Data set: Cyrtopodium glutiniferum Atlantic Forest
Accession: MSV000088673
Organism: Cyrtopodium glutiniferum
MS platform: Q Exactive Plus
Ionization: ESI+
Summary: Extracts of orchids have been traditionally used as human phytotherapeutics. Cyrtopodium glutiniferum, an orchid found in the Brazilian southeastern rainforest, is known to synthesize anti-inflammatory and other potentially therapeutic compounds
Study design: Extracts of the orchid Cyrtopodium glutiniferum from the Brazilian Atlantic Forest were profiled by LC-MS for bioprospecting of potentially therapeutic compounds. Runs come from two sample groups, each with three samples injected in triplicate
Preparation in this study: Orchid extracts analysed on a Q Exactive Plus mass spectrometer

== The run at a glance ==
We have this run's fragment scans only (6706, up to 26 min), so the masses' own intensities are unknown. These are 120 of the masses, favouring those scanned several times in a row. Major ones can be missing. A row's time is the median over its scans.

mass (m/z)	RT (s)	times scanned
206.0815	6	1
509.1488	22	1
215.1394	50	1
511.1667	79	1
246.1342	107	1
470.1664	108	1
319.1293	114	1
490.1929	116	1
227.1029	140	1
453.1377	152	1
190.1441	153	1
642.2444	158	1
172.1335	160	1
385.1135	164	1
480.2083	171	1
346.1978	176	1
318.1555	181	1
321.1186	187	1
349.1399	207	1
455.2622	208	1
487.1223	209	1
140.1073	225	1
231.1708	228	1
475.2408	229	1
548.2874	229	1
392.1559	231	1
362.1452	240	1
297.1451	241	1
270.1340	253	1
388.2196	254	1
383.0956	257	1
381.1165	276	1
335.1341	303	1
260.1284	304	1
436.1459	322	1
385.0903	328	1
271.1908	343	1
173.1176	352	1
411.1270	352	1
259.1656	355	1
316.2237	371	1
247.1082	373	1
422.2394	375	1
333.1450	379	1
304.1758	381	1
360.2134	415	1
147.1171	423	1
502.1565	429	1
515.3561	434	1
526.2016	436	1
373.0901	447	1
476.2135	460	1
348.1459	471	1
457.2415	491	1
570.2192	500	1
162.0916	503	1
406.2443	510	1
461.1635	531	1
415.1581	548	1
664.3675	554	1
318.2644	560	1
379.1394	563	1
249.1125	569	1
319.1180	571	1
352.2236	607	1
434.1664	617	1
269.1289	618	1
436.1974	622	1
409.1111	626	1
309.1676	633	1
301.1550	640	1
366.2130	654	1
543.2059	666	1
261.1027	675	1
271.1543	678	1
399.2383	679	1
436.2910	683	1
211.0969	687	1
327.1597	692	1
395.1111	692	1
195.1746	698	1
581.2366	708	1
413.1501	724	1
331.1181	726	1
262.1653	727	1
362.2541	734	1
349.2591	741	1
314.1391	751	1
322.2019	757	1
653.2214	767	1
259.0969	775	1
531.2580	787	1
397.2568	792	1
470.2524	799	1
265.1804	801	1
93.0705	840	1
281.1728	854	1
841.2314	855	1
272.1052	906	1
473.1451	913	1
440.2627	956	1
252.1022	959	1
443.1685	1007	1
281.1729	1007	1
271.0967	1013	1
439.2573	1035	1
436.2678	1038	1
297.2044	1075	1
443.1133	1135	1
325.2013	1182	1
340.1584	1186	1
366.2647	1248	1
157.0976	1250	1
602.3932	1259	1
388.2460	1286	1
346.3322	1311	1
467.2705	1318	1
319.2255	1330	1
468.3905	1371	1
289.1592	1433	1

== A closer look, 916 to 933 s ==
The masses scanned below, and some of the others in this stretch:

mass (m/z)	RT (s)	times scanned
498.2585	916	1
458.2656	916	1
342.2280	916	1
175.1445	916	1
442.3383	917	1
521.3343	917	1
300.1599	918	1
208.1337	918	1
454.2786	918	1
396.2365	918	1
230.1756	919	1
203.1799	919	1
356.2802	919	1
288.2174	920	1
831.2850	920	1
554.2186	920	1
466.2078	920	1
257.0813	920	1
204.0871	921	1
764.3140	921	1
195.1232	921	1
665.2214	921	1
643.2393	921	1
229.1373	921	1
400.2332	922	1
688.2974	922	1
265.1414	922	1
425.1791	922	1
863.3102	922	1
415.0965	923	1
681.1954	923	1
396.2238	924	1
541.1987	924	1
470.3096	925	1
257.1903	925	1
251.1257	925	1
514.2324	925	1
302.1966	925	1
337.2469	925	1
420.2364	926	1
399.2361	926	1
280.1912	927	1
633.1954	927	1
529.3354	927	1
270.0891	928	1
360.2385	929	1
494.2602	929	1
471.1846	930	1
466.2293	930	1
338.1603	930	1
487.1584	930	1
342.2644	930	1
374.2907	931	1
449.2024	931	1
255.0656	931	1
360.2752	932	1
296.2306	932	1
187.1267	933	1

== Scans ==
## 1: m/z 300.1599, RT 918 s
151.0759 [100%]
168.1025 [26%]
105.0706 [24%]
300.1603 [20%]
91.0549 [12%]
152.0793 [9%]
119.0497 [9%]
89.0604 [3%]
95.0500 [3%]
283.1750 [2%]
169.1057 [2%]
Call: C18H22NO3+; most likely C18H21NO3 as [M+H]+. No structure assigned.
Annotated peaks:
- 300.1603 C18H22NO3+ precursor
- 168.1025 C9H14NO2+
- 151.0759 C9H11O2+
- 119.0497 C8H7O+
- 105.0706 C8H9+
- 91.0549 C7H7+

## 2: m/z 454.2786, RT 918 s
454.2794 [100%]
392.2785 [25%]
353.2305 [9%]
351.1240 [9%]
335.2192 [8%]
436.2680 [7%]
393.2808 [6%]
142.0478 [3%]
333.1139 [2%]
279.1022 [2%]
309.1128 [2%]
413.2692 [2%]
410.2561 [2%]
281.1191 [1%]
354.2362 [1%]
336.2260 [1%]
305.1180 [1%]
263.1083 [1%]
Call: C22H41NNaO7+; most likely C22H41NO7 as [M+Na]+. No structure assigned. Likely class: Carboxylic acids and derivatives. Another ion of the same compound would help confirm this.
Annotated peaks:
- 454.2794 C22H41NNaO7+ precursor
- 436.2680 C22H39NNaO6+
- 392.2785 C21H39NNaO4+
- 142.0478 C4H9NNaO3+

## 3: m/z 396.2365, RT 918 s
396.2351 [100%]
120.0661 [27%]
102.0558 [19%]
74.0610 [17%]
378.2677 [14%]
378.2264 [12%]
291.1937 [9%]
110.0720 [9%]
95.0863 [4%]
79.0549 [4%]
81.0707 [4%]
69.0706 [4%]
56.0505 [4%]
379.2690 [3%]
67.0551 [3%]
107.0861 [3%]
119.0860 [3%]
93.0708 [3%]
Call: Precursor loses H2O to 378.2264. By mass alone: 120.0661 C4H10NO3+, 119.0860 C9H11+, 110.0720 C5H8N3+, 107.0861 C8H11+, 102.0558 C4H8NO2+, 95.0863 C7H11+, 93.0708 C7H9+, 81.0707 C6H9+, 79.0549 C6H7+, 69.0706 C5H9+, 67.0551 C5H7+. Formula: undetermined. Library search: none.

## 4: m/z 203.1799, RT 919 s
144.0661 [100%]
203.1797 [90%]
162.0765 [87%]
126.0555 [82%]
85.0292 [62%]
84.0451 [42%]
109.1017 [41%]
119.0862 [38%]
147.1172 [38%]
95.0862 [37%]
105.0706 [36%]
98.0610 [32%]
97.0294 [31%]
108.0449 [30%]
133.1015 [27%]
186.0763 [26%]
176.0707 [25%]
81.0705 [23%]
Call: Ion formula C15H23+; adduct and structure open. Much of the strong signal is not assigned to this ion.

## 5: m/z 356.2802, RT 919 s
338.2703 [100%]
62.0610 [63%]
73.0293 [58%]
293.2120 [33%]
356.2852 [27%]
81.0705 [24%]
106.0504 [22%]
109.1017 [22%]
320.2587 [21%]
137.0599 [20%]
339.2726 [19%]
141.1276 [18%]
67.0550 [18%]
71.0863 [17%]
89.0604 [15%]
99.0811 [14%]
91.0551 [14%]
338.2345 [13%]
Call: C20H38NO4+; most likely C20H37NO4 as [M+H]+. No structure assigned.
Annotated peaks:
- 356.2852 C20H38NO4+ precursor
- 338.2703 C20H36NO3+
- 293.2120 C18H29O3+
- 141.1276 C9H17O+
- 137.0599 C8H9O2+
- 109.1017 C8H13+
- 106.0504 C3H8NO3+
- 99.0811 C6H11O+
- 91.0551 C7H7+
- 81.0705 C6H9+
- 73.0293 C3H5O2+
- 71.0863 C5H11+
- 67.0550 C5H7+
- 62.0610 C2H8NO+

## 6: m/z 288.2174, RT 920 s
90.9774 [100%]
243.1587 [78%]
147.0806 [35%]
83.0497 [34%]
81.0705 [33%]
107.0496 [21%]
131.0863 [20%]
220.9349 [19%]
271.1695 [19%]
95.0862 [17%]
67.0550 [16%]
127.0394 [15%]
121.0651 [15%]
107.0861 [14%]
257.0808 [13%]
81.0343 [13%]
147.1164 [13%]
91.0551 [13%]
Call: Tentative composition C15H30NO4+.
Annotated peaks:
- 147.0806 C10H11O+
- 131.0863 C10H11+
- 127.0394 C6H7O3+
- 121.0651 C8H9O+
- 107.0861 C8H11+
- 107.0496 C7H7O+
- 95.0862 C7H11+
- 91.0551 C7H7+
- 83.0497 C5H7O+
- 81.0705 C6H9+
- 81.0343 C5H5O+
- 67.0550 C5H7+

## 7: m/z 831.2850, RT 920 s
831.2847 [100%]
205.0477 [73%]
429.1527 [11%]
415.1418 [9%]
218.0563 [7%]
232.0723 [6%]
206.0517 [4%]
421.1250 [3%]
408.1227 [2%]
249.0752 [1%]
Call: C42H48NaO16+; most likely C42H48O16 as [M+Na]+. No structure assigned.
Annotated peaks:
- 831.2847 C42H48NaO16+ precursor
- 421.1250 C31H17O2+
- 415.1418 C22H23O8+
- 205.0477 C9H10NaO4+
Candidates for C42H48O16 [M+Na]+, with the chance of each:
- COc1cc(C(O)C(CO)Oc2c(OC)cc(C(O)C(CO)Oc3c(OC)cc(C4Oc5c(OC)cc(C=CC=O)cc5C4CO)cc3OC)cc2OC)ccc1O, p=0.28
- COc1cc(C(O)C(CO)Oc2c(OC)cc(C3Oc4c(OC)cc(C=CC=O)cc4C3CO)cc2OC)ccc1OC(CO)C(O)c1cc(OC)c(O)c(OC)c1 (in silico), p=0.08
- not listed, p=0.64

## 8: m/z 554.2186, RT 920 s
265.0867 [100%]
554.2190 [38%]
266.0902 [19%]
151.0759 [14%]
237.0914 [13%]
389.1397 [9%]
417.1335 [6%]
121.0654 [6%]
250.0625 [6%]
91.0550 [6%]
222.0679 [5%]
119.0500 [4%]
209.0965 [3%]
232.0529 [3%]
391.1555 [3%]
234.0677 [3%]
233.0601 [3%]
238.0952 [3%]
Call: Tentative composition C33H32NO7+.
Annotated peaks:
- 554.2190 C33H32NO7+ precursor
- 389.1397 C24H21O5+
- 265.0867 C17H13O3+
- 237.0914 C16H13O2+
- 151.0759 C9H11O2+
- 121.0654 C8H9O+
- 119.0500 C8H7O+
- 91.0550 C7H7+

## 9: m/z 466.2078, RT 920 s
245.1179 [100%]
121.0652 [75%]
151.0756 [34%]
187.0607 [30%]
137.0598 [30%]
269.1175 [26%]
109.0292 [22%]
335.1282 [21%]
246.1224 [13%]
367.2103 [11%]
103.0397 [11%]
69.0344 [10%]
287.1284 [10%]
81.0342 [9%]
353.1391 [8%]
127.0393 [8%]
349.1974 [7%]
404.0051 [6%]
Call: C23H32NO9+; most likely C23H28O9 as [M+NH4]+. No structure assigned. Likely class: Stilbenes.
Annotated peaks:
- 353.1391 C21H21O5+
- 287.1284 C17H19O4+
- 245.1179 C15H17O3+
- 187.0607 C8H11O5+
- 151.0756 C9H11O2+
- 137.0598 C8H9O2+
- 127.0393 C6H7O3+
- 121.0652 C8H9O+
- 109.0292 C6H5O2+
- 103.0397 C4H7O3+
- 81.0342 C5H5O+
- 69.0344 C4H5O+
Candidates for C23H28O9 [M+NH4]+, with the chance of each:
- COc1cc(CCc2cccc(O)c2)cc(OC2OC(COC(C)=O)C(O)C(O)C2O)c1 (in silico), p=0.13
- not listed, p=0.87

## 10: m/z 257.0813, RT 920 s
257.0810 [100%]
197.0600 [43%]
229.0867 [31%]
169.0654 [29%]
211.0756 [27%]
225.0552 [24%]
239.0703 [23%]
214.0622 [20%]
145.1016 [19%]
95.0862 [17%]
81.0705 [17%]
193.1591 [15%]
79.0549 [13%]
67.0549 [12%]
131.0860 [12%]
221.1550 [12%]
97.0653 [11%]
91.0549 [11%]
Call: C15H13O4+; most likely C15H12O4 as [M+H]+. No structure assigned.
Annotated peaks:
- 257.0810 C15H13O4+ precursor
- 229.0867 C14H13O3+
- 225.0552 C14H9O3+
- 211.0756 C14H11O2+
- 197.0600 C13H9O2+
- 169.0654 C12H9O+
- 91.0549 C7H7+
- 79.0549 C6H7+
- 67.0549 C5H7+

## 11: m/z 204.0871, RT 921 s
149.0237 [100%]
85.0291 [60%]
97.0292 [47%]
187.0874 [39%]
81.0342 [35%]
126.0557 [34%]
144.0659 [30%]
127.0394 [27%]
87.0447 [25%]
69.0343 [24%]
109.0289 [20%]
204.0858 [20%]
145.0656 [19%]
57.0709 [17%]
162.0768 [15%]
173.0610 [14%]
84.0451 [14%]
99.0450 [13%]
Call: Ion formula C8H14NO5+; adduct and structure open.
Annotated peaks:
- 204.0858 C8H14NO5+ precursor
- 162.0768 C6H12NO4+
- 144.0659 C6H10NO3+
- 127.0394 C6H7O3+
- 126.0557 C6H8NO2+
- 109.0289 C6H5O2+
- 99.0450 C5H7O2+
- 97.0292 C5H5O2+
- 87.0447 C4H7O2+
- 85.0291 C4H5O2+
- 84.0451 C4H6NO+
- 81.0342 C5H5O+
- 69.0343 C4H5O+
- 57.0709 C4H9+

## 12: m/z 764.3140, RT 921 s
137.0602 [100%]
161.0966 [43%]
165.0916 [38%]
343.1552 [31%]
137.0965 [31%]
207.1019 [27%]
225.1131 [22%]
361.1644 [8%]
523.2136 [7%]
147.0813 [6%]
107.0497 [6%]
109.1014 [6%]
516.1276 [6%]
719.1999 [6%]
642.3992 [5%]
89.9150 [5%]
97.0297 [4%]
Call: C37H50NO16+; most likely C37H46O16 as [M+NH4]+. No structure assigned.
Annotated peaks:
- 343.1552 C20H23O5+
- 225.1131 C12H17O4+
- 207.1019 C12H15O3+
- 165.0916 C10H13O2+
- 161.0966 C11H13O+
- 147.0813 C10H11O+
- 137.0965 C9H13O+
- 137.0602 C8H9O2+
- 109.1014 C8H13+
- 107.0497 C7H7O+
- 97.0297 C5H5O2+

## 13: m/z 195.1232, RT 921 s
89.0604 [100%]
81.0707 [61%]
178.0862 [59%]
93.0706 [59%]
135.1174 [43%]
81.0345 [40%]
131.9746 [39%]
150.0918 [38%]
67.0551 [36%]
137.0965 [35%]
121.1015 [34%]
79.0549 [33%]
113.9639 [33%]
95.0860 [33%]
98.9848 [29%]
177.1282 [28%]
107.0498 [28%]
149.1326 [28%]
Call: Tentative composition C8H19O5+.

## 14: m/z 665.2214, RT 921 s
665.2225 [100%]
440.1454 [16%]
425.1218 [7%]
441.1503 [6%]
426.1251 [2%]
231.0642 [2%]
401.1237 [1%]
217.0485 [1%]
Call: C33H38NaO13+; most likely C33H38O13 as [M+Na]+. No structure assigned. Likely class: Furanoid lignans.
Annotated peaks:
- 665.2225 C33H38NaO13+ precursor
- 440.1454 C22H25NaO8+•
- 425.1218 C21H22NaO8+
- 401.1237 C19H22NaO8+
- 231.0642 C11H12NaO4+
- 217.0485 C10H10NaO4+
Candidates for C33H38O13 [M+Na]+, with the chance of each:
- HDPP-syringaresinol, COc1cc(C(=O)C(CO)Oc2c(OC)cc(C3OCC4C(c5cc(OC)c(O)c(OC)c5)OCC34)cc2OC)cc(OC)c1O (in silico), p=0.23
- not listed, p=0.77

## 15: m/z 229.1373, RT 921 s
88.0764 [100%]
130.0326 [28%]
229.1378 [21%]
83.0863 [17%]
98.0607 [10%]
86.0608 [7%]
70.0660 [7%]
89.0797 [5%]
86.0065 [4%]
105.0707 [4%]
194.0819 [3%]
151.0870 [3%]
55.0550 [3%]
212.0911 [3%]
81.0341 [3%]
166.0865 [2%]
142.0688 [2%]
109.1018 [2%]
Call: Likely N-cyclohexylmorpholine-4-carbothioamide, S=C(NC1CCCCC1)N1CCOCC1 (C11H20N2OS, [M+H]+).
Annotated peaks:
- 229.1378 C11H21N2OS+ precursor
- 130.0326 C5H8NOS+
- 98.0607 C5H8NO+
- 88.0764 C4H10NO+
- 86.0608 C4H8NO+
- 83.0863 C6H11+
- 70.0660 C4H8N+
Candidates for C11H20N2OS [M+H]+, with the chance of each:
- N-cyclohexylmorpholine-4-carbothioamide, S=C(NC1CCCCC1)N1CCOCC1, p=0.72
- not listed, p=0.28

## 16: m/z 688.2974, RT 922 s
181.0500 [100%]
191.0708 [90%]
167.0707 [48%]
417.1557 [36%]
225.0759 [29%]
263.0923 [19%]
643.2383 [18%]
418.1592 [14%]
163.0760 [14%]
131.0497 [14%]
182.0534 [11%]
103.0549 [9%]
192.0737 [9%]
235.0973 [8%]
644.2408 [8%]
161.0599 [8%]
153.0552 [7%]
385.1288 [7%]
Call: C35H46NO13+; most likely C35H42O13 as [M+NH4]+. No structure assigned.
Annotated peaks:
- 417.1557 C22H25O8+
- 263.0923 C14H15O5+
- 235.0973 C13H15O4+
- 191.0708 C11H11O3+
- 181.0500 C9H9O4+
- 167.0707 C9H11O3+
- 163.0760 C10H11O2+
- 161.0599 C10H9O2+
- 153.0552 C8H9O3+
- 131.0497 C9H7O+
- 103.0549 C8H7+

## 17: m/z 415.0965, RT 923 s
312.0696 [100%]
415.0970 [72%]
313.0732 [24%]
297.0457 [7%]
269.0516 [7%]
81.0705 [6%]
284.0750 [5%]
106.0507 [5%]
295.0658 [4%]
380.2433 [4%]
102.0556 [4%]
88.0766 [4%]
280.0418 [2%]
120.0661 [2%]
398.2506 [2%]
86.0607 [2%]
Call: Formula C20H18N2O6S ([M+H]+), rings plus double bonds: 13. No structure assigned.
Annotated peaks:
- 415.0970 C20H19N2O6S+ precursor
- 312.0696 C17H14NO3S+
- 295.0658 C14H15O5S+
- 284.0750 C16H14NO2S+
- 106.0507 C3H8NO3+
- 81.0705 C6H9+

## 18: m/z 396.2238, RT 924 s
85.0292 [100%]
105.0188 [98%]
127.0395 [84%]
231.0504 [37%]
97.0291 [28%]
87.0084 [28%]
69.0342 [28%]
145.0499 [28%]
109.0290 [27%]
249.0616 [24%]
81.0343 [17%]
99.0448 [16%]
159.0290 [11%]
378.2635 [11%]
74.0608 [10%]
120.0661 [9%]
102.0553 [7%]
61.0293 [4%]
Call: C17H34NO9+; most likely C17H30O9 as [M+NH4]+. No structure assigned.
Annotated peaks:
- 159.0290 C6H7O5+
- 145.0499 C6H9O4+
- 127.0395 C6H7O3+
- 109.0290 C6H5O2+
- 105.0188 C3H5O4+
- 99.0448 C5H7O2+
- 97.0291 C5H5O2+
- 87.0084 C3H3O3+
- 85.0292 C4H5O2+
- 81.0343 C5H5O+
- 69.0342 C4H5O+
Candidates for C17H30O9 [M+NH4]+, with the chance of each:
- CCCCCCCCOC1OC(COC(=O)CC(=O)O)C(O)C(O)C1O (in silico), p=0.17
- not listed, p=0.83

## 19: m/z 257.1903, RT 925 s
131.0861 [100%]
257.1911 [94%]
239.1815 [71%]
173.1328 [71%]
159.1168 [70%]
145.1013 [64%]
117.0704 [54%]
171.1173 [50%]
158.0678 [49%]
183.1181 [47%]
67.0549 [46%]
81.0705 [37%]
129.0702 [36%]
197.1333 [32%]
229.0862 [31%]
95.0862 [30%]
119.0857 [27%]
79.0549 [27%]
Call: Ion formula C18H25O+; adduct and structure open.
Annotated peaks:
- 257.1911 C18H25O+ precursor
- 239.1815 C18H23+
- 197.1333 C15H17+
- 183.1181 C14H15+
- 173.1328 C13H17+
- 171.1173 C13H15+
- 159.1168 C12H15+
- 145.1013 C11H13+
- 131.0861 C10H11+
- 129.0702 C10H9+
- 119.0857 C9H11+
- 117.0704 C9H9+
- 95.0862 C7H11+
- 81.0705 C6H9+
- 79.0549 C6H7+
- 67.0549 C5H7+

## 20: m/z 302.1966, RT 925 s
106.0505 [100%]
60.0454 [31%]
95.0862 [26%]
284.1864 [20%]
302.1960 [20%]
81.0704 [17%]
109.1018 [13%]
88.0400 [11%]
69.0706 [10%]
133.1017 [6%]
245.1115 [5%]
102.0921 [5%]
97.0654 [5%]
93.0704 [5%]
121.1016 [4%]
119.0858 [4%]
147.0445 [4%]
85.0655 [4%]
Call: C15H28NO5+; most likely C15H27NO5 as [M+H]+. No structure assigned.
Annotated peaks:
- 302.1960 C15H28NO5+ precursor
- 284.1864 C15H26NO4+
- 133.1017 C10H13+
- 121.1016 C9H13+
- 119.0858 C9H11+
- 109.1018 C8H13+
- 106.0505 C3H8NO3+
- 102.0921 C5H12NO+
- 97.0654 C6H9O+
- 95.0862 C7H11+
- 93.0704 C7H9+
- 88.0400 C3H6NO2+
- 81.0704 C6H9+
- 69.0706 C5H9+
- 60.0454 C2H6NO+

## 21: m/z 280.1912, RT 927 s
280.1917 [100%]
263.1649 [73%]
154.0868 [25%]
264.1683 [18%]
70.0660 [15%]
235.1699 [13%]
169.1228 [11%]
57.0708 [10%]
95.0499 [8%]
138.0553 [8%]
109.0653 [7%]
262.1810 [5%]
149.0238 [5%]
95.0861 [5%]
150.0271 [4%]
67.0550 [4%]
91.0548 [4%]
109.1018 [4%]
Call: Ion formula C16H26NO3+; adduct and structure open.
Annotated peaks:
- 280.1917 C16H26NO3+ precursor
- 263.1649 C16H23O3+
- 262.1810 C16H24NO2+
- 235.1699 C15H23O2+
- 169.1228 C10H17O2+
- 154.0868 C8H12NO2+
- 149.0238 C8H5O3+
- 138.0553 C7H8NO2+
- 109.1018 C8H13+
- 109.0653 C7H9O+
- 95.0861 C7H11+
- 95.0499 C6H7O+
- 91.0548 C7H7+
- 70.0660 C4H8N+
- 67.0550 C5H7+
- 57.0708 C4H9+

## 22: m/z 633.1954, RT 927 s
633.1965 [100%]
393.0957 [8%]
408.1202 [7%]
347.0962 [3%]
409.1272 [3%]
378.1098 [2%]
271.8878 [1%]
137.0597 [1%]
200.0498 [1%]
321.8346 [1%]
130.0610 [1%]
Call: Tentative composition C32H34NaO12+.
Annotated peaks:
- 633.1965 C32H34NaO12+ precursor
- 409.1272 C21H22NaO7+
- 408.1202 C21H21NaO7+•
- 393.0957 C20H18NaO7+
- 378.1098 C20H19NaO6+•
- 347.0962 C12H20NaO10+
- 137.0597 C8H9O2+

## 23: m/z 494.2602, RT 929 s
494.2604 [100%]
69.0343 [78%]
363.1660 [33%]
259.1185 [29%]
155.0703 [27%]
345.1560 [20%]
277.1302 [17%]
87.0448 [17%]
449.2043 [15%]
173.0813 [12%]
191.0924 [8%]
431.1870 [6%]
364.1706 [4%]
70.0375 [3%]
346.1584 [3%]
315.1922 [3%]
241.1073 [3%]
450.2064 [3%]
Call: C22H40NO11+; most likely C22H36O11 as [M+NH4]+. No structure assigned.
Annotated peaks:
- 494.2604 C22H40NO11+ precursor
- 449.2043 C20H33O11+
- 363.1660 C16H27O9+
- 345.1560 C16H25O8+
- 277.1302 C12H21O7+
- 259.1185 C12H19O6+
- 191.0924 C8H15O5+
- 173.0813 C8H13O4+
- 155.0703 C8H11O3+
- 87.0448 C4H7O2+
- 69.0343 C4H5O+
Candidates for C22H36O11 [M+NH4]+, with the chance of each:
- CCOC(=O)CC(C)OC(=O)CC(C)OC(=O)CC(C)OC(=O)CC(C)OC(=O)CC(C)O (in silico), p=0.22
- not listed, p=0.78

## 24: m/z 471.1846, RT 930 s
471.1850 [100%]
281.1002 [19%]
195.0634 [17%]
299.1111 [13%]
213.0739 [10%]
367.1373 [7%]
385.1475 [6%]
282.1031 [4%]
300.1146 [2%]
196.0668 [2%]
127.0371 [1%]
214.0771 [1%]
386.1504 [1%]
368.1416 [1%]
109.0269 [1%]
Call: Likely CC(O)CC(=O)OC(C)CC(=O)OC(C)CC(=O)OC(C)CC(=O)OC(C)CC(=O)O (C20H32O11, [M+Na]+).
Annotated peaks:
- 471.1850 C20H32NaO11+ precursor
- 367.1373 C16H24NaO8+
- 299.1111 C12H20NaO7+
- 281.1002 C12H18NaO6+
- 213.0739 C8H14NaO5+
- 195.0634 C8H12NaO4+
- 127.0371 C4H8NaO3+
Candidates for C20H32O11 [M+Na]+, with the chance of each:
- CC(O)CC(=O)OC(C)CC(=O)OC(C)CC(=O)OC(C)CC(=O)OC(C)CC(=O)O, p=0.78
- not listed, p=0.22

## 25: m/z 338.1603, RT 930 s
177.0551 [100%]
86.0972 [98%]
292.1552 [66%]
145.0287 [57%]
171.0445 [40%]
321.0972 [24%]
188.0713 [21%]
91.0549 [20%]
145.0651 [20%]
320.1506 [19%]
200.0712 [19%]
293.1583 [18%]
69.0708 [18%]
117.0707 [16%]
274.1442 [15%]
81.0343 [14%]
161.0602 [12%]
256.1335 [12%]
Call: C17H24NO6+; most likely C17H23NO6 as [M+H]+. No structure assigned. Likely class: Carboxylic acids and derivatives.
Annotated peaks:
- 320.1506 C17H22NO5+
- 292.1552 C16H22NO4+
- 188.0713 C11H10NO2+
- 177.0551 C10H9O3+
- 171.0445 C11H7O2+
- 161.0602 C10H9O2+
- 145.0651 C10H9O+
- 145.0287 C9H5O2+
- 117.0707 C9H9+
- 91.0549 C7H7+
- 86.0972 C5H12N+
- 81.0343 C5H5O+
- 69.0708 C5H9+

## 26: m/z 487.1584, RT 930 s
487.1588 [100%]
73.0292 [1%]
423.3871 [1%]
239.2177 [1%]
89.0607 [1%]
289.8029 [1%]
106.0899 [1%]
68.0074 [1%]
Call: Comes out with scan 24, and the two masses fit one molecule, C20H32O11, as [M+Na]+ there and [M+K]+ here. The ion is then C20H32KO11+.

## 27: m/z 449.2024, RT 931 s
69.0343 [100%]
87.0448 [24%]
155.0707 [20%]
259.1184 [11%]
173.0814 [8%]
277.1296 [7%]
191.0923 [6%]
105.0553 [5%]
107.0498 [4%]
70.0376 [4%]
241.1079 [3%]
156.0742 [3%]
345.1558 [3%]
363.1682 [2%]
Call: Comes out with scan 24, and together they fit one molecule, C20H32O11, as [M+Na]+ there and [M+H]+ here. So this ion is probably C20H33O11+.
Annotated peaks:
- 277.1296 C12H21O7+
- 259.1184 C12H19O6+
- 191.0923 C8H15O5+
- 173.0814 C8H13O4+
- 155.0707 C8H11O3+
- 107.0498 C7H7O+
- 105.0553 C4H9O3+
- 87.0448 C4H7O2+
- 69.0343 C4H5O+

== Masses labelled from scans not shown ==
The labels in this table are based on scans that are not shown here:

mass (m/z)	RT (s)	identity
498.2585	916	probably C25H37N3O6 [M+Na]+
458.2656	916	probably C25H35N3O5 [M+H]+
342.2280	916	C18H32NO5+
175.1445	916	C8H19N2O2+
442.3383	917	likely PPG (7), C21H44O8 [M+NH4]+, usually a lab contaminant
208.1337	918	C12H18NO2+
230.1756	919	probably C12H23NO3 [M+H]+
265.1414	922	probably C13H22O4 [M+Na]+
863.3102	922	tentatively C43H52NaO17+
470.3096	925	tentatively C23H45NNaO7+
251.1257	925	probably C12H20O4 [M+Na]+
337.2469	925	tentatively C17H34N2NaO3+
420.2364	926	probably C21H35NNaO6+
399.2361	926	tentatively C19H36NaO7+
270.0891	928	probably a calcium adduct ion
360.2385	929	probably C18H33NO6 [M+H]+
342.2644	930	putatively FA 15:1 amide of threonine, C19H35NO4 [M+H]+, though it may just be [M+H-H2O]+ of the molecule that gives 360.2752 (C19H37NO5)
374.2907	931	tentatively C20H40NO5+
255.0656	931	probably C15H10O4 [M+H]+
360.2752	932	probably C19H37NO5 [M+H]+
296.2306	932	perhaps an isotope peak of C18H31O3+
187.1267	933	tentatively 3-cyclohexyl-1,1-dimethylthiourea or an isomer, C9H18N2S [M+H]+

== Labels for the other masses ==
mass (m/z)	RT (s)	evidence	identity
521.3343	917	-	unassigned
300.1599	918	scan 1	probably C18H21NO3 [M+H]+
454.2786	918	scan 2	probably C22H41NO7 [M+Na]+
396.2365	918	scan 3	unassigned
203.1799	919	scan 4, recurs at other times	probably C15H23+ (the spectrum may be mixed) (perhaps background, or a peak's tail)
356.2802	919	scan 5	probably C20H37NO4 [M+H]+
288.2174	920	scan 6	tentatively C15H30NO4+
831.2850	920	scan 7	probably C42H48O16 [M+Na]+
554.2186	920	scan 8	tentatively C33H32NO7+
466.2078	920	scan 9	probably C23H28O9 [M+NH4]+
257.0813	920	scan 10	probably C15H12O4 [M+H]+
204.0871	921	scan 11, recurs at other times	C8H14NO5+ (perhaps background, or a peak's tail)
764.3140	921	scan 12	probably C37H46O16 [M+NH4]+
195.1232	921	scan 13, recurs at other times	tentatively C8H19O5+ (perhaps background, or a peak's tail)
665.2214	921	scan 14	probably C33H38O13 [M+Na]+
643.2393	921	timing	probably [M+H]+ of the molecule that gives 665.2214 (C33H38O13)
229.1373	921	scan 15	likely N-cyclohexylmorpholine-4-carbothioamide, C11H20N2OS [M+H]+, usually a lab contaminant
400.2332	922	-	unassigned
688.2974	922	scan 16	probably C35H42O13 [M+NH4]+
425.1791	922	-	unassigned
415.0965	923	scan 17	probably C20H18N2O6S [M+H]+
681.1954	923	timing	probably [M+K]+ of the molecule that gives 665.2214 (C33H38O13)
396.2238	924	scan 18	probably C17H30O9 [M+NH4]+
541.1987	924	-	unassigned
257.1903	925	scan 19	C18H25O+
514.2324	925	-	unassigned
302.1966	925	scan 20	probably C15H27NO5 [M+H]+
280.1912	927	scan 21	C16H26NO3+
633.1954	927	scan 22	tentatively C32H34NaO12+
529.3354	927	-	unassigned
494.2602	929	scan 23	probably C22H36O11 [M+NH4]+
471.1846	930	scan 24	likely CC(O)CC(=O)OC(C)CC(=O)OC(C)CC(=O)OC(C)CC(=O)OC(C)CC(=O)O, C20H32O11 [M+Na]+
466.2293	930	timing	probably [M+NH4]+ of the molecule that gives 471.1846 (C20H32O11)
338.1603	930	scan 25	probably C17H23NO6 [M+H]+
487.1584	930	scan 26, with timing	probably [M+K]+ of the molecule that gives 471.1846 (C20H32O11)
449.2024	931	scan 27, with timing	probably [M+H]+ of the molecule that gives 471.1846 (C20H32O11)

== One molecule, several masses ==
- At 921 s, 3 masses probably come from one molecule, C33H38O13: 665.2214 [M+Na]+, 643.2393 [M+H]+ and 681.1954 [M+K]+.
- At 930 s, 4 masses probably come from one molecule, likely CC(O)CC(=O)OC(C)CC(=O)OC(C)CC(=O)OC(C)CC(=O)OC(C)CC(=O)O (C20H32O11): 471.1846 [M+Na]+, 449.2024 [M+H]+, 466.2293 [M+NH4]+ and 487.1584 [M+K]+.